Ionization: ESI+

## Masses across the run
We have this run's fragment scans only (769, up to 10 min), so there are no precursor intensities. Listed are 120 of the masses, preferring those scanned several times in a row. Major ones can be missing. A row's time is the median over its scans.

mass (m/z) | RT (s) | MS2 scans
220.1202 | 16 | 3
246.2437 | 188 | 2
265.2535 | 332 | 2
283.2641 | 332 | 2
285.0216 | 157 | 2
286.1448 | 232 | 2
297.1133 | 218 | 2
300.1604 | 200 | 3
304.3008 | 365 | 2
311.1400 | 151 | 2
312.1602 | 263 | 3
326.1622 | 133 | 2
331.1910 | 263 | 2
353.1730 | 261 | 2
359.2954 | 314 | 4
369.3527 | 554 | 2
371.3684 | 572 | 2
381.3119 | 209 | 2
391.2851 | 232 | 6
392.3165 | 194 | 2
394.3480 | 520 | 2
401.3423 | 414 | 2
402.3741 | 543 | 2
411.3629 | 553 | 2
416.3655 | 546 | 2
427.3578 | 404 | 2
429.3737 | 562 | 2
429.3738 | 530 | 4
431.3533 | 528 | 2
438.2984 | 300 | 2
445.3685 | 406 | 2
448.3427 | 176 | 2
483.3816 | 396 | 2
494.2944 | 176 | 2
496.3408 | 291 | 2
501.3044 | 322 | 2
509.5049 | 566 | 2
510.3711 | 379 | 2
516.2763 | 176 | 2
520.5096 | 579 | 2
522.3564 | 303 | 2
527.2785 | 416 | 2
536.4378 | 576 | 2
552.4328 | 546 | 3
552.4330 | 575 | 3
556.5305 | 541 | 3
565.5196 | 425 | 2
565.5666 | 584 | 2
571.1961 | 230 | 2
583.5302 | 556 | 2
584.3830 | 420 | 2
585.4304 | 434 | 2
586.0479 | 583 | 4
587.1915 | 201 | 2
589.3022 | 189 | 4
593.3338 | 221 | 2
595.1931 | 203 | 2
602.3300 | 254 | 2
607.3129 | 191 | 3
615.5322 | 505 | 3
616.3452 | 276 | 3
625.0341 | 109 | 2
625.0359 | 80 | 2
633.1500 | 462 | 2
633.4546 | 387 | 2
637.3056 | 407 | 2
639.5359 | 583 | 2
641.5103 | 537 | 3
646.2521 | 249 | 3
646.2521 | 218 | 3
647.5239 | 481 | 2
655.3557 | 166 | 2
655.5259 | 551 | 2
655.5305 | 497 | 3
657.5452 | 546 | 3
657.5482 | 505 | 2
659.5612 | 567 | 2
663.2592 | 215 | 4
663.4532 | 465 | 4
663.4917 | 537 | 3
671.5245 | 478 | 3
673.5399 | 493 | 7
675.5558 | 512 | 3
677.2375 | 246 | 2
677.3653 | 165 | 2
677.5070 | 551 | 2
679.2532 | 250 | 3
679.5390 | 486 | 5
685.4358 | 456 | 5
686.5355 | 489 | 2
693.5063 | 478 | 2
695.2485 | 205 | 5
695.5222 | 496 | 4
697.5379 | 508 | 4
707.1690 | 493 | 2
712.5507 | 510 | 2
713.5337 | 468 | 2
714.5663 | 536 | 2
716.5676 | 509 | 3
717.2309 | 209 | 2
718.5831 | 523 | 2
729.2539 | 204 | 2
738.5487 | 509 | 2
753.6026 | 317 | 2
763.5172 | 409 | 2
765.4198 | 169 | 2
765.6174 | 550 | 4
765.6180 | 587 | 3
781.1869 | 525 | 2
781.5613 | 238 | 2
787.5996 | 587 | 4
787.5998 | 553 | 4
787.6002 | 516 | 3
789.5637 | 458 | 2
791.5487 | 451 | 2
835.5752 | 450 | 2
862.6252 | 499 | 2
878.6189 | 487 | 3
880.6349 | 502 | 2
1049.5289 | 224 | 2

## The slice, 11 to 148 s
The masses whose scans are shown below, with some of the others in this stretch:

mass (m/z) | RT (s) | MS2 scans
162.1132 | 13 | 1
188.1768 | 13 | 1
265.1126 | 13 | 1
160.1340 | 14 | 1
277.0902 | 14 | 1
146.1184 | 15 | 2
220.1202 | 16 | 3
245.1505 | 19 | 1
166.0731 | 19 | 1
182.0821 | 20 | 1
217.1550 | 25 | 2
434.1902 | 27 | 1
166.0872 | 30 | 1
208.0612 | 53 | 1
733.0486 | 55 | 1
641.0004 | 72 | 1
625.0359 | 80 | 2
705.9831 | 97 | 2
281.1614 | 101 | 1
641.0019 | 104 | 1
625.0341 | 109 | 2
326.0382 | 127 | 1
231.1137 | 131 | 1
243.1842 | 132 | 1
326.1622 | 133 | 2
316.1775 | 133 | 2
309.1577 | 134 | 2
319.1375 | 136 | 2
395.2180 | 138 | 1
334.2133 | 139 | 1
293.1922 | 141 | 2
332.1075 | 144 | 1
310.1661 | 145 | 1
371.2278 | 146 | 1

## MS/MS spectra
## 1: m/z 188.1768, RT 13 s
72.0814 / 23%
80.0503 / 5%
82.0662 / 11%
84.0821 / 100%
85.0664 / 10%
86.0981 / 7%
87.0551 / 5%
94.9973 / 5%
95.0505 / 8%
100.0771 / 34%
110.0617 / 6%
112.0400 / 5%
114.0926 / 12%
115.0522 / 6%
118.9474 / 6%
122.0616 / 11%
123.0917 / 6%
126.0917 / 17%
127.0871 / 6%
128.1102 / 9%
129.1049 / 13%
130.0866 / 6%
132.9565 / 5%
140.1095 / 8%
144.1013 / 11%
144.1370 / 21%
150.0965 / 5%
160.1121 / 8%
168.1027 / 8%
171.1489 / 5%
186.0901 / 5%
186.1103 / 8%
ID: Ion C9H22N3O+, likely [M+H]+ of C9H21N3O; structure open.
Peak formulas, by exact mass: 72.0814 C4H10N+ loss of C5H12N2O; 80.0503 C5H6N+; 82.0662 C5H8N+; 84.0821 C5H10N+ loss of C4H12N2O; 87.0551 C3H7N2O+ loss of C6H15N; 95.0505 C6H7O+; 100.0771 C5H10NO+ loss of C4H12N2; 114.0926 C6H12NO+ loss of C3H10N2
Possible structures for C9H21N3O [M+H]+ (probability): 0.15 N1-Acetylspermidine, CC(=O)NCCCNCCCCN; 0.04 N8-Acetylspermidine, CC(=O)NCCCCNCCCN; 0.81 something else

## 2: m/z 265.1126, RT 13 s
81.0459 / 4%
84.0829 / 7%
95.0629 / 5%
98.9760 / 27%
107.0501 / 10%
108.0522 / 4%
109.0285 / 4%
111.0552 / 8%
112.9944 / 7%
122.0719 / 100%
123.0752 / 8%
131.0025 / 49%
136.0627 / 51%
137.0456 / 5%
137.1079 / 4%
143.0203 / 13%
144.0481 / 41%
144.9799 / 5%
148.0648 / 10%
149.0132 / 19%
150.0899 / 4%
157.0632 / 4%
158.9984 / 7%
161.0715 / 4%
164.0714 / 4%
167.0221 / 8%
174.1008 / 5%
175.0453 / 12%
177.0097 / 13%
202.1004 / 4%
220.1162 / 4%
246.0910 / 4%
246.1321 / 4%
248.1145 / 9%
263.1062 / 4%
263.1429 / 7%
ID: Best ion formula, uncertain: C12H17N4OS+. Likely class: Diazines.
Peak formulas, by exact mass: 81.0459 C4H5N2+ loss of C8H12N2OS; 107.0501 C7H7O+ loss of C5H10N4S; 111.0552 C5H7N2O+ loss of C7H10N2S; 122.0719 C6H8N3+ loss of C6H9NOS; 137.0456 C5H5N4O+ loss of C7H12S; 144.0481 C6H10NOS+ loss of C6H7N3; 161.0715 C9H9N2O+ loss of C3H8N2S; 175.0453 C10H9NS+•

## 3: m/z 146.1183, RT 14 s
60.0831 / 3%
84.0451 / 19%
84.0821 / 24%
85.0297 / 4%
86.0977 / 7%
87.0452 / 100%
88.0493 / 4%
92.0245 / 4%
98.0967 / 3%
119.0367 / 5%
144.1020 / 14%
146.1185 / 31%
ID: [M]+ of C7H16NO2; best candidate, uncertain: Acetylcholine, CC(=O)OCC[N+](C)(C)C.
Peak formulas, by exact mass: 84.0451 C4H6NO+; 84.0821 C5H10N+ loss of C2H6O2; 86.0977 C5H12N+ loss of C2H4O2; 87.0452 C4H7O2+ loss of C3H9N; 146.1185 C7H16NO2+ (precursor)
Possible structures for C7H16NO2 [M]+ (probability): 0.55 Acetylcholine, CC(=O)OCC[N+](C)(C)C; 0.09 Deoxycarnitine, C[N+](C)(C)CCCC(=O)O; 0.36 something else

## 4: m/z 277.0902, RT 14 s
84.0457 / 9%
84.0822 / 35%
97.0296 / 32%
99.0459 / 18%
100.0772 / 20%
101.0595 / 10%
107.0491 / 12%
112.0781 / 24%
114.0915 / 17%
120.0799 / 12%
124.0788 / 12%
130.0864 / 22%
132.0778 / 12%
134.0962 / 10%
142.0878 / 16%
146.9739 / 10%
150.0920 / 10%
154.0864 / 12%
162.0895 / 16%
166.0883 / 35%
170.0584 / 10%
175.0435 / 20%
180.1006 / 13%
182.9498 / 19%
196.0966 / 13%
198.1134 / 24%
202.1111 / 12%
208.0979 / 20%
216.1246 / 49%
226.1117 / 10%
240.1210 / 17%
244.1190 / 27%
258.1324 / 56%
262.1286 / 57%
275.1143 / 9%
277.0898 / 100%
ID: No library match. No confident formula. Low-mass fragments fit 97.0296 C5H5O2+, 84.0457 C4H6NO+. Possible markers: 84.0457 (glutamate or glutamine fragment).

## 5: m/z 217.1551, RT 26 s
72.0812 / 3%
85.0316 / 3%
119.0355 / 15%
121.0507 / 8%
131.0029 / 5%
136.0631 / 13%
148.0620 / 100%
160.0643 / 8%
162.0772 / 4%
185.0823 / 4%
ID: Best ion formula, uncertain: C10H21N2O3+. The call may need more than this one scan. Much of the strong signal is not assigned to this ion.

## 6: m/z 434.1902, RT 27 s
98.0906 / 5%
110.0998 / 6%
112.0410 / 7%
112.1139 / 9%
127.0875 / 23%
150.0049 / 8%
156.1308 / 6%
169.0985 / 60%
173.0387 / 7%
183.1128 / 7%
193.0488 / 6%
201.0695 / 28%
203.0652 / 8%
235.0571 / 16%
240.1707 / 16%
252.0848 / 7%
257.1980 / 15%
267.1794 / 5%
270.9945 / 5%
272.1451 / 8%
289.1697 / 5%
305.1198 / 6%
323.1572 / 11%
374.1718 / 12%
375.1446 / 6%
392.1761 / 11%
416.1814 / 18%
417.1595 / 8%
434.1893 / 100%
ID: Ion C17H32N5O4S2+, likely [M+H]+ of C17H31N5O4S2; structure open. This scan alone may not settle the call.
Peak formulas, by exact mass: 127.0875 C6H11N2O+; 169.0985 C8H13N2O2+; 183.1128 C7H13N5O+•; 201.0695 C8H13N2O2S+; 203.0652 C11H11N2S+; 240.1707 C12H22N3O2+ loss of C5H10N2O2S2; 257.1980 C12H25N4O2+ loss of C5H7NO2S2; 272.1451 C12H22N3O2S+ loss of C5H10N2O2S; 289.1697 C12H25N4O2S+ loss of C5H7NO2S; 375.1446 C16H27N2O4S2+ loss of CH5N3; 416.1814 C17H30N5O3S2+ loss of H2O; 434.1893 C17H32N5O4S2+ (precursor)

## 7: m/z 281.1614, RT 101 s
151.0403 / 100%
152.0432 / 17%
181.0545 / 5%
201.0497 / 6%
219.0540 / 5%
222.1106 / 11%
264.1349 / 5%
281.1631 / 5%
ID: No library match. Candidate ion formulas, none certain: C13H21N4O3+ 0.84. Top candidate: [M+H]+ of C13H20N4O3. Assuming C13H21N4O3+: assigned ions: 264.1349 C13H18N3O3+, 151.0403 C8H7O3+.

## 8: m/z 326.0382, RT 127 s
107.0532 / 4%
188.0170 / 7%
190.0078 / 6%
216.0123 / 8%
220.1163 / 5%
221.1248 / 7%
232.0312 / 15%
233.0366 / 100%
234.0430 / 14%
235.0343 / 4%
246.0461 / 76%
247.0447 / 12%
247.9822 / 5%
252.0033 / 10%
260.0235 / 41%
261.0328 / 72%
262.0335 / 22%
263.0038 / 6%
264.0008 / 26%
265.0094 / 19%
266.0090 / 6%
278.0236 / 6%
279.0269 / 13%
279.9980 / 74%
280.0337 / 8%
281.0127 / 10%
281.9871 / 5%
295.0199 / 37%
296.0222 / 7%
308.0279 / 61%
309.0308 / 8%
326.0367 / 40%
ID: Composition C11H12N5O3S2+; not identified further.
Peak formulas, by exact mass: 246.0461 C10H8N5OS+ loss of CH4O2S; 261.0328 C10H7N5O2S+•; 265.0094 C9H7N5OS2+•; 279.0269 C10H9N5OS2+•; 279.9980 C9H6N5O2S2+ loss of C2H6O; 280.0337 C10H10N5OS2+ loss of CH2O2; 295.0199 C10H9N5O2S2+•; 308.0279 C11H10N5O2S2+ loss of H2O; 326.0367 C11H12N5O3S2+ (precursor)

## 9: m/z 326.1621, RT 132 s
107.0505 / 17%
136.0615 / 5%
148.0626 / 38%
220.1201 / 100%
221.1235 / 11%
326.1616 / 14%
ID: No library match. No confident formula. Low-mass fragments fit 107.0505 C7H7O+.

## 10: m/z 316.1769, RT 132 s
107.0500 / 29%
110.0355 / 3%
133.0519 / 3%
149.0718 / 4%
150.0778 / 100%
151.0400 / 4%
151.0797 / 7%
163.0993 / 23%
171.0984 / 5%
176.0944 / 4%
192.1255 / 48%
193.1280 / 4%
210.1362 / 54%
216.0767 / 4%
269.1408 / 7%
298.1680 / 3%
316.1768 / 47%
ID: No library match. No confident formula. Low-mass fragments fit 107.0500 C7H7O+.

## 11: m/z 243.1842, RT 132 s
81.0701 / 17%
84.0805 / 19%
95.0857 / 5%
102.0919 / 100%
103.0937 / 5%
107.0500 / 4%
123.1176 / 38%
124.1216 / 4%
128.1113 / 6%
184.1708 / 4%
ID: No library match. No confident formula. Low-mass fragments fit 123.1176 C9H15+, 95.0857 C7H11+, 84.0805 C5H10N+, 81.0701 C6H9+. Possible markers: 84.0805 (lysine or pipecolate immonium).

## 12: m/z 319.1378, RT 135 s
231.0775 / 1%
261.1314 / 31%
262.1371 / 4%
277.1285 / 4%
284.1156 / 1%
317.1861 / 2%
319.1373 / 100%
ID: Best ion formula, uncertain: C12H24NaO8+.
Peak formulas, by exact mass: 261.1314 C10H22NaO6+ loss of C2H2O2; 277.1285 C10H22NaO7+ loss of C2H2O; 319.1373 C12H24NaO8+ (precursor)

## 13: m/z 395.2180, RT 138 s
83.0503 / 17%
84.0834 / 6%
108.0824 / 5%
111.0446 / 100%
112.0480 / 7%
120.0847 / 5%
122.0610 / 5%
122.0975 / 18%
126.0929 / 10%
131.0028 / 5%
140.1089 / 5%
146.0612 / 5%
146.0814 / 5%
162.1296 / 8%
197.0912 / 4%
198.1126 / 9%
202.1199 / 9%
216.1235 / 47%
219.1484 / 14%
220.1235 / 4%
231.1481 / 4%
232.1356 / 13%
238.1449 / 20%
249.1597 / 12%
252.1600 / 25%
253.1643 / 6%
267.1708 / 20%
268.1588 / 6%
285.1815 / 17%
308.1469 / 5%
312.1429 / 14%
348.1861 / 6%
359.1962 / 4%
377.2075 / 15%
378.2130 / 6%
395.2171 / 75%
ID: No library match. Candidate ion formulas, none certain: C20H31N2O6+ 0.68. Top candidate: [M+H]+ of C20H30N2O6. Assuming C20H31N2O6+: fragment formulas: 377.2075 C20H29N2O5+, 285.1815 C14H25N2O4+, 267.1708 C14H23N2O3+, 252.1600 C14H22NO3+, 238.1449 C13H20NO3+, 232.1356 C14H18NO2+, 216.1235 C10H18NO4+, 198.1126 C10H16NO3+, 162.1296 C11H16N+, 146.0814 C6H12NO3+, 146.0612 C9H8NO+, 126.0929 C7H12NO+, 122.0975 C8H12N+, 122.0610 C7H8NO+, 111.0446 C6H7O2+, 83.0503 C5H7O+. Neutral losses: H2O to 377.2075, C6H10O4 to 249.1597.

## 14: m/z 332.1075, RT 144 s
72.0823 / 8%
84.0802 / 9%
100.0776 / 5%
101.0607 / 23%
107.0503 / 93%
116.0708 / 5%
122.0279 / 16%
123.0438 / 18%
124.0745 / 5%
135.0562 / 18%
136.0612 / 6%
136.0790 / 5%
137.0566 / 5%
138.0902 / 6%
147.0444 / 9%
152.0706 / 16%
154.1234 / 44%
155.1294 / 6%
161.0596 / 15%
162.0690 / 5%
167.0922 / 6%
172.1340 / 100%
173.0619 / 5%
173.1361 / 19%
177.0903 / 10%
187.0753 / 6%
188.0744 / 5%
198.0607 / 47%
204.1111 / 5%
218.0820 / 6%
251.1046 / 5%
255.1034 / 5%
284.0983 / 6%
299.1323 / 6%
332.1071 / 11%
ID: Composition C16H18N3O3S+; not identified further. This scan alone may not settle the call.

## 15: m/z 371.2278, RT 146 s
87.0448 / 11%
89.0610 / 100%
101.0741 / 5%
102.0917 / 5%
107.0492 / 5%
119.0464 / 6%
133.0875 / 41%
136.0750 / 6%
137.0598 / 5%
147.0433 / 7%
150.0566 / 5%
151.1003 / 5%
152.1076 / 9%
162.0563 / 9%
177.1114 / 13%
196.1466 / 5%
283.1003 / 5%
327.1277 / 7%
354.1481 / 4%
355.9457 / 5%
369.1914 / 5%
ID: [M+H]+ of C16H34O9, probably Octaethylene glycol, OCCOCCOCCOCCOCCOCCOCCOCCO. Likely class: Organooxygen compounds. This scan alone may not settle the call.
Peak formulas, by exact mass: 87.0448 C4H7O2+; 89.0610 C4H9O2+; 107.0492 C7H7O+; 133.0875 C6H13O3+; 137.0598 C8H9O2+
Possible structures for C16H34O9 [M+H]+ (probability): 0.75 Octaethylene glycol, OCCOCCOCCOCCOCCOCCOCCOCCO; 0.25 something else

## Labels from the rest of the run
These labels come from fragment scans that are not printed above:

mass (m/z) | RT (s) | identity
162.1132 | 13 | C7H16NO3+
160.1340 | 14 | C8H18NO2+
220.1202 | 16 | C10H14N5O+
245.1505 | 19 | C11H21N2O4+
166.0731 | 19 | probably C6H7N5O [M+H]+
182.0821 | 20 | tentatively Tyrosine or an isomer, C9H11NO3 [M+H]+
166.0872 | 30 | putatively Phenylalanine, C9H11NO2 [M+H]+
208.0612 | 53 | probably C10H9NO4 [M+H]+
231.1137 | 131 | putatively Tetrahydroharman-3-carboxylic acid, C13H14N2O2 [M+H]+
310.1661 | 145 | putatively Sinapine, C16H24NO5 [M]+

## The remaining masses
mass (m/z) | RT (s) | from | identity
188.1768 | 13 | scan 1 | probably C9H21N3O [M+H]+
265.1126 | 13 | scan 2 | tentatively C12H17N4OS+
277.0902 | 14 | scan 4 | no label
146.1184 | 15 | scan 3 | tentatively Acetylcholine, C7H16NO2 [M]+
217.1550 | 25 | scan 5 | tentatively C10H21N2O3+ (the spectrum may be mixed)
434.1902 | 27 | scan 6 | probably C17H31N5O4S2 [M+H]+
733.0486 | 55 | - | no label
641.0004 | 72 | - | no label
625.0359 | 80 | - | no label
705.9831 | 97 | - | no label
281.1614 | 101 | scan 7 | no label
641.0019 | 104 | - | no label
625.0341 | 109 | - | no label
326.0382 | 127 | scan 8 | C11H12N5O3S2+
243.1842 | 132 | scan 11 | no label
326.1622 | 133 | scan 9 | no label
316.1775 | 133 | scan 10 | no label
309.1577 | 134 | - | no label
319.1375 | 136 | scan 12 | tentatively C12H24NaO8+
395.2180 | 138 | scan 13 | no label
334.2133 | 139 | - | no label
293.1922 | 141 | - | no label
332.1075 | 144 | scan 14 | probably C16H18N3O3S+
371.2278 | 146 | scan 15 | likely Octaethylene glycol, C16H34O9 [M+H]+, usually a lab contaminant